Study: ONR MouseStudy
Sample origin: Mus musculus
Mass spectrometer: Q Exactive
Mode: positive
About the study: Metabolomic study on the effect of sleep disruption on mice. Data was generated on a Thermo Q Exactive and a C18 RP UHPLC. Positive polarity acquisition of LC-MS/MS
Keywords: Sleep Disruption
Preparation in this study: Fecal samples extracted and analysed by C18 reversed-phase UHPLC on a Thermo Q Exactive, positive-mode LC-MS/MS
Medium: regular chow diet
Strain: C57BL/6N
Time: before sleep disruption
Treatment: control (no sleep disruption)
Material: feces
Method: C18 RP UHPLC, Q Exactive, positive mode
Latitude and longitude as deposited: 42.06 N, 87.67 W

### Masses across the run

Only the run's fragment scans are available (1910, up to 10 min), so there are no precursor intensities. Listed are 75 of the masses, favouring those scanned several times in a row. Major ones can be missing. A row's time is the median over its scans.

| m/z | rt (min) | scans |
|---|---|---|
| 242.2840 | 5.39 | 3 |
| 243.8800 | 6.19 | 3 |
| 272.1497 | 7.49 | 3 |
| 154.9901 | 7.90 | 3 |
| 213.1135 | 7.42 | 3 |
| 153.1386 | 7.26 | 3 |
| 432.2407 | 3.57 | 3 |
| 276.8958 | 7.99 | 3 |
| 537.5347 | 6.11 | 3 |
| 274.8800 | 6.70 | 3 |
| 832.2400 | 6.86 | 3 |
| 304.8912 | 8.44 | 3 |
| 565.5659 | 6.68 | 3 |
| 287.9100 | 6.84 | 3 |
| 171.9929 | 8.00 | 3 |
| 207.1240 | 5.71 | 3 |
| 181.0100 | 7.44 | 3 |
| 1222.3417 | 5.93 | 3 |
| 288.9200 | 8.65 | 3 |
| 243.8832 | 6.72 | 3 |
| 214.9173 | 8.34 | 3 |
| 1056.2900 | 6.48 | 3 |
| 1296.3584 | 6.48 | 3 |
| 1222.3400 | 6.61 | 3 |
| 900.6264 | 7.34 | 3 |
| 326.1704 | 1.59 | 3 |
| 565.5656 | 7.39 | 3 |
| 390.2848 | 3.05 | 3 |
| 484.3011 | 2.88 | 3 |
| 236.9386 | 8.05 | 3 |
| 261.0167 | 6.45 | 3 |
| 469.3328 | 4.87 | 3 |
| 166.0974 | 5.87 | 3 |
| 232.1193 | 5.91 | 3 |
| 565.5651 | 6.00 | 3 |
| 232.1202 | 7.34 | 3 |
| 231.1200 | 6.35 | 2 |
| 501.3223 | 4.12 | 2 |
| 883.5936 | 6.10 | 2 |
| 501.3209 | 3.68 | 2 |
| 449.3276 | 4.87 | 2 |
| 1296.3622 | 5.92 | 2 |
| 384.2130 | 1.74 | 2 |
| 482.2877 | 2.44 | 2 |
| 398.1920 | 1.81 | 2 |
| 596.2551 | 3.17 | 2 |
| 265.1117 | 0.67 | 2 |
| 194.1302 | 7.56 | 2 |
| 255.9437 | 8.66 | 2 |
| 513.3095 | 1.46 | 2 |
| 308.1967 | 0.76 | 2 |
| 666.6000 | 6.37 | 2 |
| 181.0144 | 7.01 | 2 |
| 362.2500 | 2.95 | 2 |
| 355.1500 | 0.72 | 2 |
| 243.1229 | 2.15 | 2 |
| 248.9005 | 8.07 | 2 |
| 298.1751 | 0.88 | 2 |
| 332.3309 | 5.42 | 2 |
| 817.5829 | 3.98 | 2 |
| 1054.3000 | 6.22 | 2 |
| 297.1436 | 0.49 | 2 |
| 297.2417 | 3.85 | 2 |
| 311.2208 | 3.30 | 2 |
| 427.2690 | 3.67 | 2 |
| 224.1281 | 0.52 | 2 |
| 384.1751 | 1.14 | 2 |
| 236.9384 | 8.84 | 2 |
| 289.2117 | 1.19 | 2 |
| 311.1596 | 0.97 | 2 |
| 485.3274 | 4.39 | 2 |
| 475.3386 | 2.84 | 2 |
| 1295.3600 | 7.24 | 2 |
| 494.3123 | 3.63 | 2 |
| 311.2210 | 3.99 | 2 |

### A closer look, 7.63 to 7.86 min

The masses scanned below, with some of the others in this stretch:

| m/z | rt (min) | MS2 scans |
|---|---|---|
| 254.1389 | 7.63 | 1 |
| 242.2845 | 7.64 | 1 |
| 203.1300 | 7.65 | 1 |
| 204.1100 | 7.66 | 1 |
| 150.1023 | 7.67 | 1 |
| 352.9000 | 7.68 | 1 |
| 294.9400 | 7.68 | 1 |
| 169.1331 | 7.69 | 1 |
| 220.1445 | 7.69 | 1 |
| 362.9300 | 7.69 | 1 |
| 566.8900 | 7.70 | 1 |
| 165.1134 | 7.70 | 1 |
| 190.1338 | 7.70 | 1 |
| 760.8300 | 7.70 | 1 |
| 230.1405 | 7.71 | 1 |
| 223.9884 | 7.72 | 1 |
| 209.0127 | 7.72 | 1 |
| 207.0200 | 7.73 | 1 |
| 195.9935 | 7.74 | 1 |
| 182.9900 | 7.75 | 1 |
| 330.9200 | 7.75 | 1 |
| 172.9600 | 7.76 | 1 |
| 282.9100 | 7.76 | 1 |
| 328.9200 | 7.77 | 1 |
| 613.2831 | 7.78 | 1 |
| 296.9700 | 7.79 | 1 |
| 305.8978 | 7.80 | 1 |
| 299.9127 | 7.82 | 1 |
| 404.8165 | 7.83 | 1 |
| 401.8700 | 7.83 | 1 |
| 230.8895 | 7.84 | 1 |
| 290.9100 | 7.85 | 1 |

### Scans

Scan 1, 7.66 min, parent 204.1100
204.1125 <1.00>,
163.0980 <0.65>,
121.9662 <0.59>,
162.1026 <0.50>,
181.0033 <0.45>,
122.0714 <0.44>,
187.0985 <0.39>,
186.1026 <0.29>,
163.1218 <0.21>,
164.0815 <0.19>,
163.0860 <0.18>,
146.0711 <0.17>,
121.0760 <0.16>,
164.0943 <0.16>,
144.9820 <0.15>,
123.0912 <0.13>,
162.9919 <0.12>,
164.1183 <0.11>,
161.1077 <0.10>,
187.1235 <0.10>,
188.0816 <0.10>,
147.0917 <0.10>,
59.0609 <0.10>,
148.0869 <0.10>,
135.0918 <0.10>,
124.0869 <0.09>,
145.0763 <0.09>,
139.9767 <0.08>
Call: Low-mass fragments fit 59.0609 C2H7N2+. Formula: undetermined. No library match.

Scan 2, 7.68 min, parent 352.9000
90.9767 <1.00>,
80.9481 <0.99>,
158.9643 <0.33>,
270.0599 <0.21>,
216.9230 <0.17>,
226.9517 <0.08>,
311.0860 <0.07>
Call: Likely inorganic or metal-containing ion. Confidence 0.80.

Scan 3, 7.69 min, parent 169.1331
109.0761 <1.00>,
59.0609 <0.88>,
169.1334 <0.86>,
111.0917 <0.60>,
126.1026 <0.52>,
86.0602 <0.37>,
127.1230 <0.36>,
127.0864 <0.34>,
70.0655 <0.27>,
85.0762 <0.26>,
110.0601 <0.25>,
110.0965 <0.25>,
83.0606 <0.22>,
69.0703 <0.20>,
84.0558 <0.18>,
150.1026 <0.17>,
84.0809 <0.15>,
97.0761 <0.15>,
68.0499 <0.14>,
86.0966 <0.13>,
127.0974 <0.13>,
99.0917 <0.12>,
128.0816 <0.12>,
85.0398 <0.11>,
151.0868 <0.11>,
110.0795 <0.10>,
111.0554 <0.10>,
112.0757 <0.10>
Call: Ion C9H17N2O+, likely [M+H]+ of C9H16N2O; structure open. Confidence 0.82.
Assigned peaks: m/z 169.1334 precursor; m/z 127.1230 C7H15N2+ loss of C2H2O; m/z 127.0864 C6H11N2O+ loss of C3H6; m/z 112.0757 C6H10NO+ loss of C3H7N; m/z 111.0917 C6H11N2+ loss of C3H6O; m/z 111.0554 C5H7N2O+ loss of C4H10; m/z 110.0965 C7H12N+ loss of C2H5NO; m/z 110.0601 C6H8NO+ loss of C3H9N; m/z 109.0761 C6H9N2+ loss of C3H8O; m/z 99.0917 C5H11N2+ loss of C4H6O; m/z 97.0761 C5H9N2+ loss of C4H8O; m/z 86.0966 C5H12N+ loss of C4H5NO; m/z 86.0602 C4H8NO+ loss of C5H9N; m/z 85.0762 C4H9N2+ loss of C5H8O; m/z 85.0398 C3H5N2O+ loss of C6H12; m/z 84.0809 C5H10N+ loss of C4H7NO; m/z 83.0606 C4H7N2+ loss of C5H10O; m/z 70.0655 C4H8N+ loss of C5H9NO; m/z 69.0703 C5H9+ loss of C4H8N2O; m/z 68.0499 C4H6N+ loss of C5H11NO; m/z 59.0609 C2H7N2+ loss of C7H10O

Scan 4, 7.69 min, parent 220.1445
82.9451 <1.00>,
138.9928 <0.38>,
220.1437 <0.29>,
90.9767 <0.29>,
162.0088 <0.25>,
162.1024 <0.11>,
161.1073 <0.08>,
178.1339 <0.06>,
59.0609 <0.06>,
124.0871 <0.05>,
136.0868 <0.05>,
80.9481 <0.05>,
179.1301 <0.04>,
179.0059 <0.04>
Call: Ion formula probably C12H18N3O+. This ion alone may not settle the call. Some main peaks are unassigned, so the spectrum may be mixed.

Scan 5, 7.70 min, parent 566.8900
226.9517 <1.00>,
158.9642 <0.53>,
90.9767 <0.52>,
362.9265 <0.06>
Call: Likely salt cluster ion. Confidence 0.80.

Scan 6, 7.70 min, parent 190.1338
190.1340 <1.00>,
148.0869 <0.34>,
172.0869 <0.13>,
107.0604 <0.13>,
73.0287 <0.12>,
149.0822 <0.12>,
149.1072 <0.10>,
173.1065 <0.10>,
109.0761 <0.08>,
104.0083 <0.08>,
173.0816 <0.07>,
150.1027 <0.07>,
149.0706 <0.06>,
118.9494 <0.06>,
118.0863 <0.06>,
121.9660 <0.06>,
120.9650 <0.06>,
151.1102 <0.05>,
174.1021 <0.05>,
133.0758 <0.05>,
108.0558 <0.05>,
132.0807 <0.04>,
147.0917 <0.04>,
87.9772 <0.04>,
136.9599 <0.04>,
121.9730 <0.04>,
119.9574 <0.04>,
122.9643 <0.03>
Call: Ion formula probably C11H16N3+. Confidence 0.59.
Assigned peaks: m/z 190.1340 precursor; m/z 174.1021 C10H12N3+ loss of CH4; m/z 173.1065 C11H13N2+ loss of NH3; m/z 150.1027 C8H12N3+ loss of C3H4; m/z 149.1072 C9H13N2+ loss of C2H3N; m/z 148.0869 C8H10N3+ loss of C3H6; m/z 147.0917 C9H11N2+ loss of C2H5N; m/z 133.0758 C8H9N2+ loss of C3H7N; m/z 132.0807 C9H10N+ loss of C2H6N2; m/z 109.0761 C6H9N2+ loss of C5H7N; m/z 108.0558 C5H6N3+ loss of C6H10; m/z 107.0604 C6H7N2+ loss of C5H9N

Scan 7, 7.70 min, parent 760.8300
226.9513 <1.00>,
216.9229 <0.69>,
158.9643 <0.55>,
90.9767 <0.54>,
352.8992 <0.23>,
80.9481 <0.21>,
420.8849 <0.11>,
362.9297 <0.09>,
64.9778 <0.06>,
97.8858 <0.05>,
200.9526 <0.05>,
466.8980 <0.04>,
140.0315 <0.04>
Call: Probably not a sample metabolite as such: salt cluster ion, C10H10O20ClNa12+. Confidence 0.74.

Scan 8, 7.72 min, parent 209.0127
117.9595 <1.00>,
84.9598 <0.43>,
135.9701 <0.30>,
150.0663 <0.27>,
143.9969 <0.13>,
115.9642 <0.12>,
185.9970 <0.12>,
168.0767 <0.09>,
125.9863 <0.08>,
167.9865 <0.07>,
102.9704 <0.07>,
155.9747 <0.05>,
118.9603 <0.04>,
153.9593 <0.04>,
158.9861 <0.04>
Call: Likely inorganic or metal-containing ion. Confidence 0.80.

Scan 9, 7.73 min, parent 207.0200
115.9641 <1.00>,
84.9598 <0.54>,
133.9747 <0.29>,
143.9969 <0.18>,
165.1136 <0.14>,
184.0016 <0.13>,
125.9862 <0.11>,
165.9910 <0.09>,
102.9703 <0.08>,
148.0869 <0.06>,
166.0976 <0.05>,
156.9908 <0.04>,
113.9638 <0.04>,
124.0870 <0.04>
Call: Likely inorganic or metal-containing ion. Confidence 0.80.

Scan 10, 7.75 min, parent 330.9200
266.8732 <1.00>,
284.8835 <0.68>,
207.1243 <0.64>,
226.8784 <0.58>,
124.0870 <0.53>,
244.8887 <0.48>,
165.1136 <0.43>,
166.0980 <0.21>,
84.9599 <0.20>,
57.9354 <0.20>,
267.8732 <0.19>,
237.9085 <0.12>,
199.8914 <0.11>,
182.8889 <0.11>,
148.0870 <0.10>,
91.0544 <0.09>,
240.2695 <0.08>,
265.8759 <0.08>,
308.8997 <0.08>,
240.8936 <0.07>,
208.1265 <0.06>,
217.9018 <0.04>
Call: Likely inorganic or metal-containing ion. Confidence 0.80.

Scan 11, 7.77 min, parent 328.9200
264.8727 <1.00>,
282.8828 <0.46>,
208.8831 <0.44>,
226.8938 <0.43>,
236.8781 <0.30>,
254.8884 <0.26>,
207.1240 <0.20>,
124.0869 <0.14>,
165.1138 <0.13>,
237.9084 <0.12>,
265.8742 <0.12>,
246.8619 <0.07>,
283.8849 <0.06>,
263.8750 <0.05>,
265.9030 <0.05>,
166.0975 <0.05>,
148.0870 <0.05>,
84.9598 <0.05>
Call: Likely inorganic or metal-containing ion. Confidence 0.80.

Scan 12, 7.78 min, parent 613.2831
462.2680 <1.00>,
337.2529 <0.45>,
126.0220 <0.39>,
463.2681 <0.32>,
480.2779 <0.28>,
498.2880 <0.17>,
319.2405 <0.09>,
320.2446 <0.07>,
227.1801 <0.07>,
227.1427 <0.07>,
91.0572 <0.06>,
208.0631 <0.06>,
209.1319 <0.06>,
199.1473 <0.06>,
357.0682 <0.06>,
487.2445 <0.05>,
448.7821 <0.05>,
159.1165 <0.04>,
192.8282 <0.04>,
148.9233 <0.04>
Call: Tentatively 3-Sulfocholyltaurine, CC(CCC(=O)NCCS(=O)(=O)O)C1CCC2C3C(O)CC4CC(OS(=O)(=O)O)CCC4(C)C3CC(O)C12C or a related isomer (C26H45NO10S2, [M+NH4]+). Confidence 0.52. Likely class: Steroids and steroid derivatives.
Assigned peaks: m/z 498.2880 C23H48NO6S2+ loss of C3HNO4; m/z 357.0682 C12H21O8S2+; m/z 227.1801 C17H23+; m/z 227.1427 C16H19O+; m/z 208.0631 C7H14NO4S+; m/z 199.1473 C15H19+; m/z 159.1165 C12H15+; m/z 126.0220 C2H8NO3S+; m/z 91.0572 C4H11S+
Chance of each structure for C26H45NO10S2 [M+NH4]+: 3-Sulfocholyltaurine, CC(CCC(=O)NCCS(=O)(=O)O)C1CCC2C3C(O)CC4CC(OS(=O)(=O)O)CCC4(C)C3CC(O)C12C 0.28; CC(CCC(=O)NCCS(=O)(=O)O)C1CCC2C3C(OS(=O)(=O)O)CC4CC(O)CCC4(C)C3CC(O)C12C 0.14; CC(CCC(=O)NCCS(=O)(=O)O)C1CCC2C3C(O)CC4CC(O)CCC4(C)C3CC(OS(=O)(=O)O)C12C (in silico) 0.03; not listed 0.55

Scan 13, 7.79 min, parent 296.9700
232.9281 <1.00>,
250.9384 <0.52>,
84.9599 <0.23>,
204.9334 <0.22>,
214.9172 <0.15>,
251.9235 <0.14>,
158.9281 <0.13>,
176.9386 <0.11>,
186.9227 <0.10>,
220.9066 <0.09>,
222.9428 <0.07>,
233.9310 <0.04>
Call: Likely inorganic or metal-containing ion. Confidence 0.80.

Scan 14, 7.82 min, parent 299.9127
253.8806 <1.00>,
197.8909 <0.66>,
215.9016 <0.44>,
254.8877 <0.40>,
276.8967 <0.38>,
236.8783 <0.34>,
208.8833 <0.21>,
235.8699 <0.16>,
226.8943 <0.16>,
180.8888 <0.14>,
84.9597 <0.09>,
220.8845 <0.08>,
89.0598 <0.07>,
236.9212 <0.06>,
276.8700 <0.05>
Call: Likely inorganic or metal-containing ion. Confidence 0.80.

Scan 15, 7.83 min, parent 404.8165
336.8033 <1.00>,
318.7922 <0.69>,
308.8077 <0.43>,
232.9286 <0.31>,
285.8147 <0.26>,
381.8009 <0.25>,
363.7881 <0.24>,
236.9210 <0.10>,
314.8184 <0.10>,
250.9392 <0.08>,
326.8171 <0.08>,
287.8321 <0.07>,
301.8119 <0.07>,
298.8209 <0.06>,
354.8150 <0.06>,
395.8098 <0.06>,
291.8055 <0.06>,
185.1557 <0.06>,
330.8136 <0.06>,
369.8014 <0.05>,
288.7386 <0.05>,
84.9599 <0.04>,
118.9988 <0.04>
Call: Likely inorganic or metal-containing ion. Confidence 0.80.

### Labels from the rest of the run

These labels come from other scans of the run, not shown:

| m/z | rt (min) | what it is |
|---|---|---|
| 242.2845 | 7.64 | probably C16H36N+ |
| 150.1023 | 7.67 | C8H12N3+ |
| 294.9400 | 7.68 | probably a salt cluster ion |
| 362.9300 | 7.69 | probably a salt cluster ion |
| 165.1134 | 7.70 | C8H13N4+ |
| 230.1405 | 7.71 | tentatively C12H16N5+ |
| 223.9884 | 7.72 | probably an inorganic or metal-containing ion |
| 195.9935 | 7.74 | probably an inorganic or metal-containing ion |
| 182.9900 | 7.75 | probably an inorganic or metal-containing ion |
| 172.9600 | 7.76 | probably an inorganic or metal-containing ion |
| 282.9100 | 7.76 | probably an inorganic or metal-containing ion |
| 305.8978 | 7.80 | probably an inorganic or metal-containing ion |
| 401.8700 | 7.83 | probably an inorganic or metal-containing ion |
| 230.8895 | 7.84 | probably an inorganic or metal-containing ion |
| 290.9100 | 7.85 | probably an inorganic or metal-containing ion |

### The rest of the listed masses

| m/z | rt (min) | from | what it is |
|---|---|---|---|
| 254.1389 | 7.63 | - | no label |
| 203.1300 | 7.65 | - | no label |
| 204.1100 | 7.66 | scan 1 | no label |
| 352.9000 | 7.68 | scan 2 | probably an inorganic or metal-containing ion |
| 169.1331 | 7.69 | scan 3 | probably C9H16N2O [M+H]+ |
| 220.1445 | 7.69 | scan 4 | tentatively C12H18N3O+ (the spectrum may be mixed) |
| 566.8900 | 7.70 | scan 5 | probably a salt cluster ion |
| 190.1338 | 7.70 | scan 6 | tentatively C11H16N3+ |
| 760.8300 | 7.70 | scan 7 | probably a salt cluster ion |
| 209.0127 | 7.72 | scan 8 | probably an inorganic or metal-containing ion |
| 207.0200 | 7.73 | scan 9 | probably an inorganic or metal-containing ion |
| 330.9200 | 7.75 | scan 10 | probably an inorganic or metal-containing ion |
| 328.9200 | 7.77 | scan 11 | probably an inorganic or metal-containing ion |
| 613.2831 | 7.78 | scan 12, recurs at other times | tentatively 3-Sulfocholyltaurine or an isomer, C26H45NO10S2 [M+NH4]+ (perhaps background, or a peak's tail) |
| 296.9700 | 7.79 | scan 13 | probably an inorganic or metal-containing ion |
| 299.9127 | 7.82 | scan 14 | probably an inorganic or metal-containing ion |
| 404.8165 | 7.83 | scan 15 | probably an inorganic or metal-containing ion |